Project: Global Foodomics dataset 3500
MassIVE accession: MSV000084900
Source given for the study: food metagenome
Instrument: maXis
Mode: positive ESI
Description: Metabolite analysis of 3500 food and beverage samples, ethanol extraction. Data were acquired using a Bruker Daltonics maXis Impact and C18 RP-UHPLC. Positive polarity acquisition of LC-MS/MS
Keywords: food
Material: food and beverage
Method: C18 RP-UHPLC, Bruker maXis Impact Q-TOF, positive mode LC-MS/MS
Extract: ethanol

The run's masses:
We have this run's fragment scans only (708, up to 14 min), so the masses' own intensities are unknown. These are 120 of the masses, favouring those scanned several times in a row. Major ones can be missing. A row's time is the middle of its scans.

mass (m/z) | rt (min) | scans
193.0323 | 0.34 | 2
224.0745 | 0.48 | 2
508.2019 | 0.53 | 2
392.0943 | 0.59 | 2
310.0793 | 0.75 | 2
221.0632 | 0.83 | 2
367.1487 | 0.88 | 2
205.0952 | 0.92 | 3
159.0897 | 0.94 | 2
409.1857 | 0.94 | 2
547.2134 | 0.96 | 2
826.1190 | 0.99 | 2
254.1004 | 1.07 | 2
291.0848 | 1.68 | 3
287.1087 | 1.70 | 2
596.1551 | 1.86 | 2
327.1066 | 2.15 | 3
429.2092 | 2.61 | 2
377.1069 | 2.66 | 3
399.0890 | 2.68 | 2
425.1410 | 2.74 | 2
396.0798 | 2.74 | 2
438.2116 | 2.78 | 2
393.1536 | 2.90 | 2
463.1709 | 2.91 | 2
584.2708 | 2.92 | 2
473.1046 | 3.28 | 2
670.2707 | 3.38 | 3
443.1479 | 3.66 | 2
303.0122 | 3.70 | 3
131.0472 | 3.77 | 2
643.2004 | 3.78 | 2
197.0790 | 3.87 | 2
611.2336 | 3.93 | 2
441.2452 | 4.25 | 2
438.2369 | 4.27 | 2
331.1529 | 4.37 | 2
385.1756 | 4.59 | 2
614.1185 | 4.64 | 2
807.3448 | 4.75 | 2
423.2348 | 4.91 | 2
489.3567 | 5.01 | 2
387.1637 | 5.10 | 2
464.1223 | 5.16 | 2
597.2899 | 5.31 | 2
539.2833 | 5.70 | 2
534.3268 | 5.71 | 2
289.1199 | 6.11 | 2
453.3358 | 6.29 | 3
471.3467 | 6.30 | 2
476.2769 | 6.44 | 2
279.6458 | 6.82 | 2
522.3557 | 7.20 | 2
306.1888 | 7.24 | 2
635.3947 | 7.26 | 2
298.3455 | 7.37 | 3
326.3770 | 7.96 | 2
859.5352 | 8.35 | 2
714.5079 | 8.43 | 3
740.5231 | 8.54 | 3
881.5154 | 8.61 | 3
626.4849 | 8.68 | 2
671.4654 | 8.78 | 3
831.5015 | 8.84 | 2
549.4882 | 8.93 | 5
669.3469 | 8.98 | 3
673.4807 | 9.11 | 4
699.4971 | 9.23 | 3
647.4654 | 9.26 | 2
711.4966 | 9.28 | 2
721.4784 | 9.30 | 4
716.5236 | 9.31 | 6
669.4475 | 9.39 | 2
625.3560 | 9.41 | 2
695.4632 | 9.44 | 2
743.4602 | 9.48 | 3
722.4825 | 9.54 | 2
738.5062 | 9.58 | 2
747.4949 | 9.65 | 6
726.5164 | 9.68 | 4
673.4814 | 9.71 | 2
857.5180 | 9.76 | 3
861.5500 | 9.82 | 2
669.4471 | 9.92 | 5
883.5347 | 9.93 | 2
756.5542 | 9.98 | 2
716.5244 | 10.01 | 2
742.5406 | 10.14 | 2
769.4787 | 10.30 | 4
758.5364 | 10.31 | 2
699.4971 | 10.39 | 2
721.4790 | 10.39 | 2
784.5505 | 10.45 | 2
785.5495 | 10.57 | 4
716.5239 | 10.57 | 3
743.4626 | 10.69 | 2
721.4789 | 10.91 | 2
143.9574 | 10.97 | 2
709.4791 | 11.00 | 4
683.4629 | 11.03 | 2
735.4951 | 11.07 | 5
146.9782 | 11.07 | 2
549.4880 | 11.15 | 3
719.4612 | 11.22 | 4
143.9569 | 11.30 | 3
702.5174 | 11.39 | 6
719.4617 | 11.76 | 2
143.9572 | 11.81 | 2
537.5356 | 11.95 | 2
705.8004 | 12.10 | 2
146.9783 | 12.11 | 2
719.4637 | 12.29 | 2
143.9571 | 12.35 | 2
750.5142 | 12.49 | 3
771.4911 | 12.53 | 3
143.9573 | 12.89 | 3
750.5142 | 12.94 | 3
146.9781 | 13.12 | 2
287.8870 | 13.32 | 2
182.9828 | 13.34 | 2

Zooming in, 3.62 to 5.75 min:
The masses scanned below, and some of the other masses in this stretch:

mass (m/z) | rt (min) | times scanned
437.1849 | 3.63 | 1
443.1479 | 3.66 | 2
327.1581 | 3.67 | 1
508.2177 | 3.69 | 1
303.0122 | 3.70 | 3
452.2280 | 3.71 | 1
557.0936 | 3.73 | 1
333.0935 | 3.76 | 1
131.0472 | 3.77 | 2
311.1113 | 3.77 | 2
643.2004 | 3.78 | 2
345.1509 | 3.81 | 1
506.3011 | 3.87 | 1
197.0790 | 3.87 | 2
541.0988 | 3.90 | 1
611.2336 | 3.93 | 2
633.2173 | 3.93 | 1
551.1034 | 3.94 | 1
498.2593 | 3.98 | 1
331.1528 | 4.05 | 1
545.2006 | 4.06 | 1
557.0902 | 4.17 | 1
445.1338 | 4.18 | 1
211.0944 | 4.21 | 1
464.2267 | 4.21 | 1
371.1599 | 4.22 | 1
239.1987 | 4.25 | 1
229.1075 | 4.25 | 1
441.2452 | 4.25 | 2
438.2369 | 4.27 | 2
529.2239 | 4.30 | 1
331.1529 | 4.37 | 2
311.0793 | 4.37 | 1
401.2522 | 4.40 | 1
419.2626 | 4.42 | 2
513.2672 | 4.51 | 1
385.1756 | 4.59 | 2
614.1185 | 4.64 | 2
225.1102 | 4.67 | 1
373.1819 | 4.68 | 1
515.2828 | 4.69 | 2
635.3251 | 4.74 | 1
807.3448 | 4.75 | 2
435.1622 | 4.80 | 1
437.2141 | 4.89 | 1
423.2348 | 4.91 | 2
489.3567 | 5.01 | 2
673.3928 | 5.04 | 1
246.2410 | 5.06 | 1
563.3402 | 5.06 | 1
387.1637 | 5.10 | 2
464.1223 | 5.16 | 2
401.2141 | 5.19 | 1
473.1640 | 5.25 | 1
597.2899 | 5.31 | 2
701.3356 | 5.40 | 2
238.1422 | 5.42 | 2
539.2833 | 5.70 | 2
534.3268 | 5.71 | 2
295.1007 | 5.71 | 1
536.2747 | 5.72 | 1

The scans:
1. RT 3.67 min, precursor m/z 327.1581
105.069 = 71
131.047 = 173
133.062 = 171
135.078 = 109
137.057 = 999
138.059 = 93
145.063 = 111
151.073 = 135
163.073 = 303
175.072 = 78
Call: The ion is C20H23O4+.
Assigned peaks: 175.072 C11H11O2+ | 163.073 C10H11O2+ | 151.073 C9H11O2+ | 145.063 C10H9O+ | 137.057 C8H9O2+ | 135.078 C9H11O+ | 133.062 C9H9O+ | 131.047 C9H7O+ | 105.069 C8H9+

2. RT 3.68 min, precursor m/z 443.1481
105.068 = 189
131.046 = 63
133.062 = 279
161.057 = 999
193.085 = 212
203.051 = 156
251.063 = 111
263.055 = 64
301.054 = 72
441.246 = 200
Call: Likely formula C19H26N2O8S ([M+H]+, ion C19H27N2O8S+).
Possible structures for C19H26N2O8S [M+H]+ (probability): N-gamma-glutamyl-S-sinapyl-cysteine, COc1cc(C=CCSCC(NC(=O)CCC(N)C(=O)O)C(=O)O)cc(OC)c1O: 0.27 | other: 0.73
Assigned peaks: 251.063 C11H11N2O5+ | 161.057 C10H9O2+ | 133.062 C9H9O+ | 131.046 C9H7O+ | 105.068 C8H9+

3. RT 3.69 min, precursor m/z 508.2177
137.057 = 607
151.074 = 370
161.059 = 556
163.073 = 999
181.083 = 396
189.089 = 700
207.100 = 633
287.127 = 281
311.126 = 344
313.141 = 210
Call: Likely formula C25H30O10 ([M+NH4]+, ion C25H34NO10+).
Assigned peaks: 313.141 C19H21O4+ | 311.126 C19H19O4+ | 207.100 C12H15O3+ | 189.089 C12H13O2+ | 181.083 C10H13O3+ | 163.073 C10H11O2+ | 161.059 C10H9O2+ | 151.074 C9H11O2+ | 137.057 C8H9O2+

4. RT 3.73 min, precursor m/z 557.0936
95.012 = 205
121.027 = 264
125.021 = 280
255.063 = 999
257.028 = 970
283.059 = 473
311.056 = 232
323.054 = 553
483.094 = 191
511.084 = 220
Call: Neutral losses: CH2O2 to 511.084, C2H2O3 to 483.094. Tentative formulas, best first: C26H21O14+, score 0.70; C26H22ClN2O10+, score 0.10. The first would be C26H20O14 as [M+H]+. Under C26H21O14+: peaks explained: 511.084 C25H19O12+, 283.059 C16H11O5+, 257.028 C10H9O8+, 255.063 C15H11O4+, 125.021 C6H5O3+, 121.027 C7H5O2+, 95.012 C5H3O2+.

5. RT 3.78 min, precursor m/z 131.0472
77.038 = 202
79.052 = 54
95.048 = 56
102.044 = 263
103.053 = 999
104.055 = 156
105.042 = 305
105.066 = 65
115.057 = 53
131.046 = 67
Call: The ion is C9H7O+.
Assigned peaks: 131.046 C9H7O+ (precursor) | 103.053 C8H7+ (loss of CO) | 77.038 C6H5+ (loss of C3H2O)

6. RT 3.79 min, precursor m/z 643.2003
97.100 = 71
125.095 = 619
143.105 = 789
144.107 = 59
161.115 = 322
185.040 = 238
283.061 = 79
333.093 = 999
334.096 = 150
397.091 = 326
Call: The ion is C30H36NaO14+. A better scan would help confirm this.
Assigned peaks: 161.115 C8H17O3+ | 143.105 C8H15O2+ | 125.095 C8H13O+ | 97.100 C7H13+

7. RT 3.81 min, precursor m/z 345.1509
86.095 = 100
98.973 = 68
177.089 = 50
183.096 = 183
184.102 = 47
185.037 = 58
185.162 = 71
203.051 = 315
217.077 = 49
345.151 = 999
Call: Neutral losses: C6H10O5 to 183.096. By mass alone: 86.095 C5H12N+.

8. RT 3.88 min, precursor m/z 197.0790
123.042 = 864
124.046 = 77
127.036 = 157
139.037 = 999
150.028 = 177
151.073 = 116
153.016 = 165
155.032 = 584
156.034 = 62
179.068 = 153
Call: [M+H]+ of C10H12O4; best candidate, uncertain: 1-(2,4,6-trihydroxyphenyl)butan-1-one, CCCC(=O)c1c(O)cc(O)cc1O. Likely class: Organooxygen compounds.
Possible structures for C10H12O4 [M+H]+ (probability): 1-(2,4,6-trihydroxyphenyl)butan-1-one, CCCC(=O)c1c(O)cc(O)cc1O: 0.53 | 2',4',5'-Trihydroxybutyrophenone, CCCC(=O)c1cc(O)c(O)cc1O: 0.17 | 1-(2,3,5-trihydroxyphenyl)butan-1-one, CCCC(=O)c1cc(O)cc(O)c1O: 0.03 | 1-(2,3,4-trihydroxyphenyl)butan-1-one, CCCC(=O)c1ccc(O)c(O)c1O: 0.03 | other: 0.24
Assigned peaks: 179.068 C10H11O3+ (loss of H2O) | 155.032 C7H7O4+ (loss of C3H6) | 153.016 C7H5O4+ (loss of C3H8) | 151.073 C9H11O2+ (loss of CH2O2) | 139.037 C7H7O3+ (loss of C3H6O) | 127.036 C6H7O3+ (loss of C4H6O) | 123.042 C7H7O2+ (loss of C3H6O2)

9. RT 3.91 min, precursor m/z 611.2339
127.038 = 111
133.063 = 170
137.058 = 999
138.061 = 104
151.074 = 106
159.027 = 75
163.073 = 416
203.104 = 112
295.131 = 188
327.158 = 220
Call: Likely formula C29H38O14 ([M+H]+, ion C29H39O14+). Likely class: Lignan glycosides.
Possible structures for C29H38O14 [M+H]+ (probability): COc1cc(CC(CO)C(COC2OC(COC(=O)CC(=O)O)C(O)C(O)C2O)Cc2ccc(O)c(OC)c2)ccc1O (in silico): 0.18 | other: 0.82
Assigned peaks: 295.131 C19H19O3+ | 203.104 C13H15O2+ | 163.073 C10H11O2+ | 159.027 C6H7O5+ | 151.074 C9H11O2+ | 137.058 C8H9O2+ | 133.063 C9H9O+ | 127.038 C6H7O3+

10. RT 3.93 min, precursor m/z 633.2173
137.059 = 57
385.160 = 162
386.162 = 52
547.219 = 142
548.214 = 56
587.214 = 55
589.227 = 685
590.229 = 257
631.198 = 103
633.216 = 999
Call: Appears at about the same time as scan 9, and together they fit one molecule, C29H38O14, as [M+H]+ there and [M+Na]+ here. So this ion is probably C29H38NaO14+.

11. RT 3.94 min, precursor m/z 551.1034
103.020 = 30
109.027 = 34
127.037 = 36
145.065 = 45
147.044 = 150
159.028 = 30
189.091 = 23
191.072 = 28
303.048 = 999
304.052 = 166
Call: C24H22O15, seen as [M+H]+. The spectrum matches Quercetin 3-O-malonylglucoside, O=C(O)CC(=O)OCC1OC(Oc2c(-c3ccc(O)c(O)c3)oc3cc(O)cc(O)c3c2=O)C(O)C(O)C1O (MSI level 2). Regioisomers cannot be ruled out by MS2.
Assigned peaks: 303.048 C15H11O7+ | 159.028 C6H7O5+ | 127.037 C6H7O3+ | 109.027 C6H5O2+

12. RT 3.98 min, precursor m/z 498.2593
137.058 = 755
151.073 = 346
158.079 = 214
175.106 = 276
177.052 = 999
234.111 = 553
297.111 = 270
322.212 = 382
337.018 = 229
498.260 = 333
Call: [M+H]+ of C27H35N3O6; a weak lead is Di-feruloyl-spermidine, COc1cc(C=CC(=O)NCCCCNCCCNC(=O)C=Cc2ccc(O)c(OC)c2)ccc1O or something close to it.
Possible structures for C27H35N3O6 [M+H]+ (probability): Di-feruloyl-spermidine, COc1cc(C=CC(=O)NCCCCNCCCNC(=O)C=Cc2ccc(O)c(OC)c2)ccc1O: 0.37 | COc1cc(C=CC(=O)NCCCCN(CCCN)C(=O)C=Cc2ccc(O)c(OC)c2)ccc1O: 0.05 | COc1cc(C=CC(=O)NCCCN(CCCCN)C(=O)C=Cc2ccc(O)c(OC)c2)ccc1O: 0.04 | other: 0.54
Assigned peaks: 498.260 C27H36N3O6+ (precursor) | 297.111 C18H17O4+ | 234.111 C13H16NO3+ | 177.052 C10H9O3+ | 175.106 C7H15N2O3+ | 158.079 C7H12NO3+ | 151.073 C9H11O2+ | 137.058 C8H9O2+

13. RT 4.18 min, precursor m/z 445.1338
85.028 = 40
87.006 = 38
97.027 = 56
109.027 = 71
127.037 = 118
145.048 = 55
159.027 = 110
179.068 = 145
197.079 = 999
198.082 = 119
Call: Likely formula C19H24O12 ([M+H]+, ion C19H25O12+).
Assigned peaks: 197.079 C10H13O4+ | 179.068 C10H11O3+ | 159.027 C6H7O5+ | 145.048 C6H9O4+ | 127.037 C6H7O3+ | 109.027 C6H5O2+ | 97.027 C5H5O2+

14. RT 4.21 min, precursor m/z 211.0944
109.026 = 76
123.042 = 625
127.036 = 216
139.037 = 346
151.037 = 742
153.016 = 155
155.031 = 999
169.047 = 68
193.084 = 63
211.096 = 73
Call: The ion is C11H15O4+.
Assigned peaks: 211.096 C11H15O4+ (precursor) | 193.084 C11H13O3+ (loss of H2O) | 169.047 C8H9O4+ (loss of C3H6) | 155.031 C7H7O4+ (loss of C4H8) | 153.016 C7H5O4+ (loss of C4H10) | 151.037 C8H7O3+ (loss of C3H8O) | 139.037 C7H7O3+ (loss of C4H8O) | 127.036 C6H7O3+ (loss of C5H8O) | 123.042 C7H7O2+ (loss of C4H8O2) | 109.026 C6H5O2+

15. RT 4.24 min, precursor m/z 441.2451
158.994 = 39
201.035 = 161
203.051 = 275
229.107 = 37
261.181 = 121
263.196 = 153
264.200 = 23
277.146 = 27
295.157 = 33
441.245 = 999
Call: Likely formula C21H38O8 ([M+Na]+, ion C21H38NaO8+).
Assigned peaks: 441.245 C21H38NaO8+ (precursor) | 261.181 C15H26NaO2+

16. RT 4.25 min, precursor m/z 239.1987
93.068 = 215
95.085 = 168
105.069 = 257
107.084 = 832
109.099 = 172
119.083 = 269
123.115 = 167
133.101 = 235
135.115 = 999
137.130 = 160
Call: The ion is C15H27O2+.
Assigned peaks: 137.130 C10H17+ | 135.115 C10H15+ | 123.115 C9H15+ | 119.083 C9H11+ | 109.099 C8H13+ | 107.084 C8H11+ | 105.069 C8H9+ | 95.085 C7H11+ | 93.068 C7H9+

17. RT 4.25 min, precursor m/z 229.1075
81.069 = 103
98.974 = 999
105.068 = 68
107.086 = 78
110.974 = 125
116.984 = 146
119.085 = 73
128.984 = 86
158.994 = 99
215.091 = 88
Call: Ion formula probably C11H17O5+. This ion alone may not settle the call. Some main peaks are unassigned, so the spectrum may be mixed.

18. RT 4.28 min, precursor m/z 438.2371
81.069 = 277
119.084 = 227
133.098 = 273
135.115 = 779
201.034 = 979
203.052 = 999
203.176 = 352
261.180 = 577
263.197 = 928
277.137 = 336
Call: Ion formula probably C25H32N3O4+. A better scan would help confirm this.
Assigned peaks: 277.137 C16H21O4+ | 263.197 C17H27O2+ | 203.176 C15H23+ | 135.115 C10H15+ | 119.084 C9H11+ | 81.069 C6H9+

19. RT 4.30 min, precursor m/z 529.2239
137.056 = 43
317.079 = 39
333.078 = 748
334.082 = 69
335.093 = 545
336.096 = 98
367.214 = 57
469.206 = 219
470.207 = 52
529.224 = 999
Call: Likely formula C23H38O12 ([M+Na]+, ion C23H38NaO12+).
Assigned peaks: 529.224 C23H38NaO12+ (precursor) | 469.206 C23H33O10+ | 137.056 C6H10NaO2+

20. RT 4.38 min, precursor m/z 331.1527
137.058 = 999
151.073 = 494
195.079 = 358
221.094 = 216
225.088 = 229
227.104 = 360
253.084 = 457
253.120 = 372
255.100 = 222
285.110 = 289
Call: The ion is C19H23O5+.
Assigned peaks: 285.110 C17H17O4+ (loss of C2H6O) | 255.100 C16H15O3+ (loss of C3H8O2) | 253.120 C17H17O2+ (loss of C2H6O3) | 253.084 C16H13O3+ | 227.104 C15H15O2+ | 225.088 C15H13O2+ | 221.094 C16H13O+ | 195.079 C14H11O+ | 151.073 C9H11O2+ | 137.058 C8H9O2+

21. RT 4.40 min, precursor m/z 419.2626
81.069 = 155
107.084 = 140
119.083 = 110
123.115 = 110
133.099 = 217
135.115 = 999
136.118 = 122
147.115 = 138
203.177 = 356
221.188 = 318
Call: Likely formula C21H38O8 ([M+H]+, ion C21H39O8+).
Assigned peaks: 221.188 C15H25O+ | 203.177 C15H23+ | 147.115 C11H15+ | 135.115 C10H15+ | 133.099 C10H13+ | 123.115 C9H15+ | 119.083 C9H11+ | 107.084 C8H11+ | 81.069 C6H9+

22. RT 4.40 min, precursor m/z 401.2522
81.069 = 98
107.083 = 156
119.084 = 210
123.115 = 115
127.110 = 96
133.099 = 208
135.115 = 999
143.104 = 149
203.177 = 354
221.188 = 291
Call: Appears at about the same time as scan 21, and the two masses fit one molecule, C21H38O8, as [M+H]+ there and [M+H-H2O]+ here. So this ion is probably C21H37O7+.
Assigned peaks: 221.188 C15H25O+ | 203.177 C15H23+ | 143.104 C8H15O2+ | 135.115 C10H15+ | 133.099 C10H13+ | 127.110 C8H15O+ | 123.115 C9H15+ | 119.084 C9H11+ | 107.083 C8H11+ | 81.069 C6H9+

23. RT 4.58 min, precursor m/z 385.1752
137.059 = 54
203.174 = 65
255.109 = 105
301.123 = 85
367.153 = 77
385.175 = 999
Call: Ion formula probably C21H25N2O5+. This ion alone may not settle the call.

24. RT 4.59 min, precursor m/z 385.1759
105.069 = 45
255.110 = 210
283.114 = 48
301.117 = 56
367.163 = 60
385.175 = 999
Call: Neutral losses: H2O to 367.163. Tentative formulas, best first: C21H25N2O5+, score 0.73. The first would be C21H24N2O5 as [M+H]+. Under C21H25N2O5+: assigned ions: 367.163 C21H23N2O4+, 255.110 C15H15N2O2+, 105.069 C8H9+.

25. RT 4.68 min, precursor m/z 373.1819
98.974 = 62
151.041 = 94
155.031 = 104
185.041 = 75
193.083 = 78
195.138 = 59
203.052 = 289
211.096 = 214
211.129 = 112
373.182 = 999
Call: Likely formula C16H30O8 ([M+Na]+, ion C16H30NaO8+).
Assigned peaks: 373.182 C16H30NaO8+ (precursor) | 211.129 C10H20NaO3+

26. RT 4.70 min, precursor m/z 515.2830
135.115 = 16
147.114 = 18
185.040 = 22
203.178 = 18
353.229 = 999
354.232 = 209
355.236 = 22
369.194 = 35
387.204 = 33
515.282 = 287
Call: Likely formula C24H44O10 ([M+Na]+, ion C24H44NaO10+).

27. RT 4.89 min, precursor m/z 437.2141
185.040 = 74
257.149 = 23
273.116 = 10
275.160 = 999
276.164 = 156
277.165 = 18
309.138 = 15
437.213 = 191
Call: Likely formula C21H34O8 ([M+Na]+, ion C21H34NaO8+).
Assigned peaks: 437.213 C21H34NaO8+ (precursor) | 275.160 C15H24NaO3+ | 185.040 C6H10NaO5+

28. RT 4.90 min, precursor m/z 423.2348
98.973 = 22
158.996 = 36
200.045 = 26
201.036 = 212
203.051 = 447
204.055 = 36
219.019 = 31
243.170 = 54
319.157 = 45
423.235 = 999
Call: Likely formula C21H36O7 ([M+Na]+, ion C21H36NaO7+).
Assigned peaks: 423.235 C21H36NaO7+ (precursor) | 243.170 C15H24NaO+

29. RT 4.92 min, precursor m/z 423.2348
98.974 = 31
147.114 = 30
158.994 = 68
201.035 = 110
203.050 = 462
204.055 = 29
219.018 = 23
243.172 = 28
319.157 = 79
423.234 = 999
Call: Likely formula C21H36O7 ([M+Na]+, ion C21H36NaO7+).
Assigned peaks: 423.234 C21H36NaO7+ (precursor) | 203.050 C6H12NaO6+

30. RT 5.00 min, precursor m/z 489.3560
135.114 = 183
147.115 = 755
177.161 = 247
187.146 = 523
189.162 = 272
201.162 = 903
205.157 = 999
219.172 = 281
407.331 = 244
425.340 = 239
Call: euscaphic acid, C30H48O5, [M+H]+, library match (level 2). SMILES CC1CCC2(C(=O)O)CCC3(C)C(=CCC4C5(C)CC(O)C(O)C(C)(C)C5CCC43C)C2C1(C)O Ambiguous: arjunic acid (CC1(C)CCC2(C(=O)O)CCC3(C)C(=CCC4C5(C)CC(O)C(O)C(C)(C)C5CCC43C)C2C1O) fits too.
Assigned peaks: 425.340 C29H45O2+ (loss of CH2O2 + H2O) | 219.172 C15H23O+ | 205.157 C14H21O+ | 201.162 C15H21+ | 189.162 C14H21+ | 187.146 C14H19+ | 177.161 C13H21+ | 147.115 C11H15+ | 135.114 C10H15+

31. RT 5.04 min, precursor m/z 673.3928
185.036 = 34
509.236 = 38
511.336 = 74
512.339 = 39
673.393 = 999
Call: Likely formula C36H58O10 ([M+Na]+, ion C36H58NaO10+).
Assigned peaks: 673.393 C36H58NaO10+ (precursor) | 509.236 C26H37O10+

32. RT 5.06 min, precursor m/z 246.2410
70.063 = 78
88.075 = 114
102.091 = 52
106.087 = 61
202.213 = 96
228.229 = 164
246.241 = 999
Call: The ion is C14H32NO2+.
Assigned peaks: 246.241 C14H32NO2+ (precursor) | 228.229 C14H30NO+ (loss of H2O) | 202.213 C12H28NO+ (loss of C2H4O)

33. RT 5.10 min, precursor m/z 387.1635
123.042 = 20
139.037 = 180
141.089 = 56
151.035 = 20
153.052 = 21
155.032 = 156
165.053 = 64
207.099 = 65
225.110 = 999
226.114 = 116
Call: Likely formula C18H26O9 ([M+H]+, ion C18H27O9+). Likely class: Organooxygen compounds.
Assigned peaks: 225.110 C12H17O4+ | 207.099 C12H15O3+ | 165.053 C9H9O3+ | 155.032 C7H7O4+ | 141.089 C8H13O2+ | 139.037 C7H7O3+

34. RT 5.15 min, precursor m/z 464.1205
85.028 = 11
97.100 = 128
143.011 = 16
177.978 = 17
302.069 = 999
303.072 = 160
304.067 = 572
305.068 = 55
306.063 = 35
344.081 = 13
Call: Neutral losses: C6H10O5 to 302.069. By mass alone: 97.100 C7H13+. Tentative formulas, best first: C18H26NO11S+, score 0.13.

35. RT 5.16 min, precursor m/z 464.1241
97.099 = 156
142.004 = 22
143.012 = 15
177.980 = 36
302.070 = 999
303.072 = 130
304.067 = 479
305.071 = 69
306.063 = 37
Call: Neutral losses: C6H10O5 to 302.070. By mass alone: 97.099 C7H13+.

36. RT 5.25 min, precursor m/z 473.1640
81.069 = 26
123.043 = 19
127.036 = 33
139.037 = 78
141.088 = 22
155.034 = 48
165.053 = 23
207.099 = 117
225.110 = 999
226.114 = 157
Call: The ion is C21H29O12+.
Assigned peaks: 225.110 C12H17O4+ | 207.099 C12H15O3+ | 139.037 C7H7O3+

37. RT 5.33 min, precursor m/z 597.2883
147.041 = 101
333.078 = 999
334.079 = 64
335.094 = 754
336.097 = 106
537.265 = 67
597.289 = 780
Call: Ion formula probably C34H42N2NaO6+. This ion alone may not settle the call.
Assigned peaks: 597.289 C34H42N2NaO6+ (precursor) | 537.265 C32H38N2NaO4+ (loss of C2H4O2) | 335.094 C17H16N2NaO4+ | 333.078 C17H14N2NaO4+

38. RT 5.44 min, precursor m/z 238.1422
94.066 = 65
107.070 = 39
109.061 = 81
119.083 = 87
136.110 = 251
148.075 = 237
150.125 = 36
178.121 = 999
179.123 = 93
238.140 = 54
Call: Likely formula C13H19NO3 ([M+H]+, ion C13H20NO3+).
Assigned peaks: 238.140 C13H20NO3+ (precursor) | 178.121 C11H16NO+ (loss of C2H4O2) | 148.075 C9H10NO+ (loss of C4H10O2) | 136.110 C9H14N+ | 119.083 C9H11+ | 94.066 C6H8N+

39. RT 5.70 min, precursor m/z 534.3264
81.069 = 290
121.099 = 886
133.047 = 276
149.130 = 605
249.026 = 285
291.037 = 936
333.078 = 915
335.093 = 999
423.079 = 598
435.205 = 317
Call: The ion is C26H48NO10+.
Assigned peaks: 335.093 C13H19O10+ | 149.130 C11H17+ | 133.047 C5H9O4+ | 121.099 C9H13+ | 81.069 C6H9+

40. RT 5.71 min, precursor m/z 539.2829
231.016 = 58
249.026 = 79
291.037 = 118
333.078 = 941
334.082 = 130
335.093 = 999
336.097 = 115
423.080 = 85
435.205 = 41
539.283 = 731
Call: Likely formula C26H44O10 ([M+Na]+, ion C26H44NaO10+). Likely class: Prenol lipids.
Possible structures for C26H44O10 [M+Na]+ (probability): CC1CCC(C(C)(C)OC2OC(COC3OCC(O)C(O)C3O)C(O)C(O)C2O)CC2=C1CCC2C: 0.18 | C=CC(C)(CCC=C(C)CCC=C(C)C)OC1OC(COC2OCC(O)C(O)C2O)C(O)C(O)C1O (in silico): 0.17 | other: 0.65

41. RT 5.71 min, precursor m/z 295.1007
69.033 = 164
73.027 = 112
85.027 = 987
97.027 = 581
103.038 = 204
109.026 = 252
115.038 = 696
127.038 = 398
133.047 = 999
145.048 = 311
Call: The ion is C11H19O9+.
Assigned peaks: 145.048 C6H9O4+ | 133.047 C5H9O4+ | 127.038 C6H7O3+ | 115.038 C5H7O3+ | 109.026 C6H5O2+ | 103.038 C4H7O3+ | 97.027 C5H5O2+ | 85.027 C4H5O2+ | 73.027 C3H5O2+ | 69.033 C4H5O+

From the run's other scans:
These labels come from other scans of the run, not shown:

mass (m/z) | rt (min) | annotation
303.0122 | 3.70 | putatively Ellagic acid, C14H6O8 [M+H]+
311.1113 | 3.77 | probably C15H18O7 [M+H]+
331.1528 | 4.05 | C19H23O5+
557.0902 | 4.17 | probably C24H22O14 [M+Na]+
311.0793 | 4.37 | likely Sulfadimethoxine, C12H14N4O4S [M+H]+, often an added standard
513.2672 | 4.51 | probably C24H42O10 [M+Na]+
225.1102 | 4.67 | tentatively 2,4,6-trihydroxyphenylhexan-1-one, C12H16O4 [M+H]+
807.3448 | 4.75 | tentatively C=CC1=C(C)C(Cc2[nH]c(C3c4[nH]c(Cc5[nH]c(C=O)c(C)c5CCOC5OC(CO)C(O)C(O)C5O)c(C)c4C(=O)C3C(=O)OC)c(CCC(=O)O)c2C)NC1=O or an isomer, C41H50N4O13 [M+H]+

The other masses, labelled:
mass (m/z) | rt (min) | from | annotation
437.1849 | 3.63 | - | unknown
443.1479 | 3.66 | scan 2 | probably C19H26N2O8S [M+H]+
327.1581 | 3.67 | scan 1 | C20H23O4+
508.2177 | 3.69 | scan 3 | probably C25H30O10 [M+NH4]+
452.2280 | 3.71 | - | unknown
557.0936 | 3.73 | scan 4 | unknown
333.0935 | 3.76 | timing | probably [M+Na]+ of the molecule that gives 311.1113 (C15H18O7)
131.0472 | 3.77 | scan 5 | C9H7O+
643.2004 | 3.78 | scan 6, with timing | probably [2M+Na]+ of the molecule that gives 311.1113 (C15H18O7)
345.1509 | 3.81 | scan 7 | unknown
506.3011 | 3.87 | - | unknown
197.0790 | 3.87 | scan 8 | tentatively 1-(2,4,6-trihydroxyphenyl)butan-1-one, C10H12O4 [M+H]+
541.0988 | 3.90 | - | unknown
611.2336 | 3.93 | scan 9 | probably C29H38O14 [M+H]+
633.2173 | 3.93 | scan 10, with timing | probably [M+Na]+ of the molecule that gives 611.2336 (C29H38O14)
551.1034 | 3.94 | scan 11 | putatively Quercetin 3-O-malonylglucoside or an isomer, C24H22O15 [M+H]+
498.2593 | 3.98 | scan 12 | tentatively Di-feruloyl-spermidine or an isomer, C27H35N3O6 [M+H]+
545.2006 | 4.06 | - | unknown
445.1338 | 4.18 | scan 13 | probably C19H24O12 [M+H]+
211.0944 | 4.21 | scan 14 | C11H15O4+
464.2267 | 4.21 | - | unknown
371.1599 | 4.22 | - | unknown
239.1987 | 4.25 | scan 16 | C15H27O2+
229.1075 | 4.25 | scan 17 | tentatively C11H17O5+ (the spectrum may be mixed)
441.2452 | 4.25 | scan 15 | probably C21H38O8 [M+Na]+
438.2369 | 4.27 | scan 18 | tentatively C25H32N3O4+
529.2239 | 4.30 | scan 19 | probably C23H38O12 [M+Na]+
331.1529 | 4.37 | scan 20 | C19H23O5+
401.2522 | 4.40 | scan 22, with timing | probably [M+H-H2O]+ of the molecule that gives 419.2626 (C21H38O8)
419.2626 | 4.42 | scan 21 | probably C21H38O8 [M+H]+
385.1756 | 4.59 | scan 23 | tentatively C21H25N2O5+
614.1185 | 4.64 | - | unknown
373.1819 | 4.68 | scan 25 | probably C16H30O8 [M+Na]+
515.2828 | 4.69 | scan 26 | probably C24H44O10 [M+Na]+
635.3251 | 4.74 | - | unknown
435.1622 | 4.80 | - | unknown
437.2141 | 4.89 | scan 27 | probably C21H34O8 [M+Na]+
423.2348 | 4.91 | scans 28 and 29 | probably C21H36O7 [M+Na]+
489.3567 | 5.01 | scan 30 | putatively euscaphic acid or an isomer, C30H48O5 [M+H]+
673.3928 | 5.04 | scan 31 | probably C36H58O10 [M+Na]+
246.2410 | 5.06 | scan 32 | C14H32NO2+
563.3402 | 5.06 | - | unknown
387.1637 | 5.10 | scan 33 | probably C18H26O9 [M+H]+
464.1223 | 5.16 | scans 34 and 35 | unknown
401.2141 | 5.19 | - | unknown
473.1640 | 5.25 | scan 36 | C21H29O12+
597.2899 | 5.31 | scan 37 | tentatively C34H42N2NaO6+
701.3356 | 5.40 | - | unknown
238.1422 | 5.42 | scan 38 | probably C13H19NO3 [M+H]+
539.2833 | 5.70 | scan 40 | probably C26H44O10 [M+Na]+
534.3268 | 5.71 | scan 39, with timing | probably [M+NH4]+ of the molecule that gives 539.2833 (C26H44O10)
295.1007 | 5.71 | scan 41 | C11H19O9+
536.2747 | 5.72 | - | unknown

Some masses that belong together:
- At 3.77 min, 3 masses probably come from one molecule, C15H18O7: 311.1113 [M+H]+, 333.0935 [M+Na]+ and 643.2004 [2M+Na]+.
- At 3.93 min, 2 masses probably come from one molecule, C29H38O14: 611.2336 [M+H]+ and 633.2173 [M+Na]+.
- At 4.42 min, 2 masses probably come from one molecule, C21H38O8: 419.2626 [M+H]+ and 401.2522 [M+H-H2O]+.
- At 5.70 min, 2 masses probably come from one molecule, C26H44O10: 539.2833 [M+Na]+ and 534.3268 [M+NH4]+.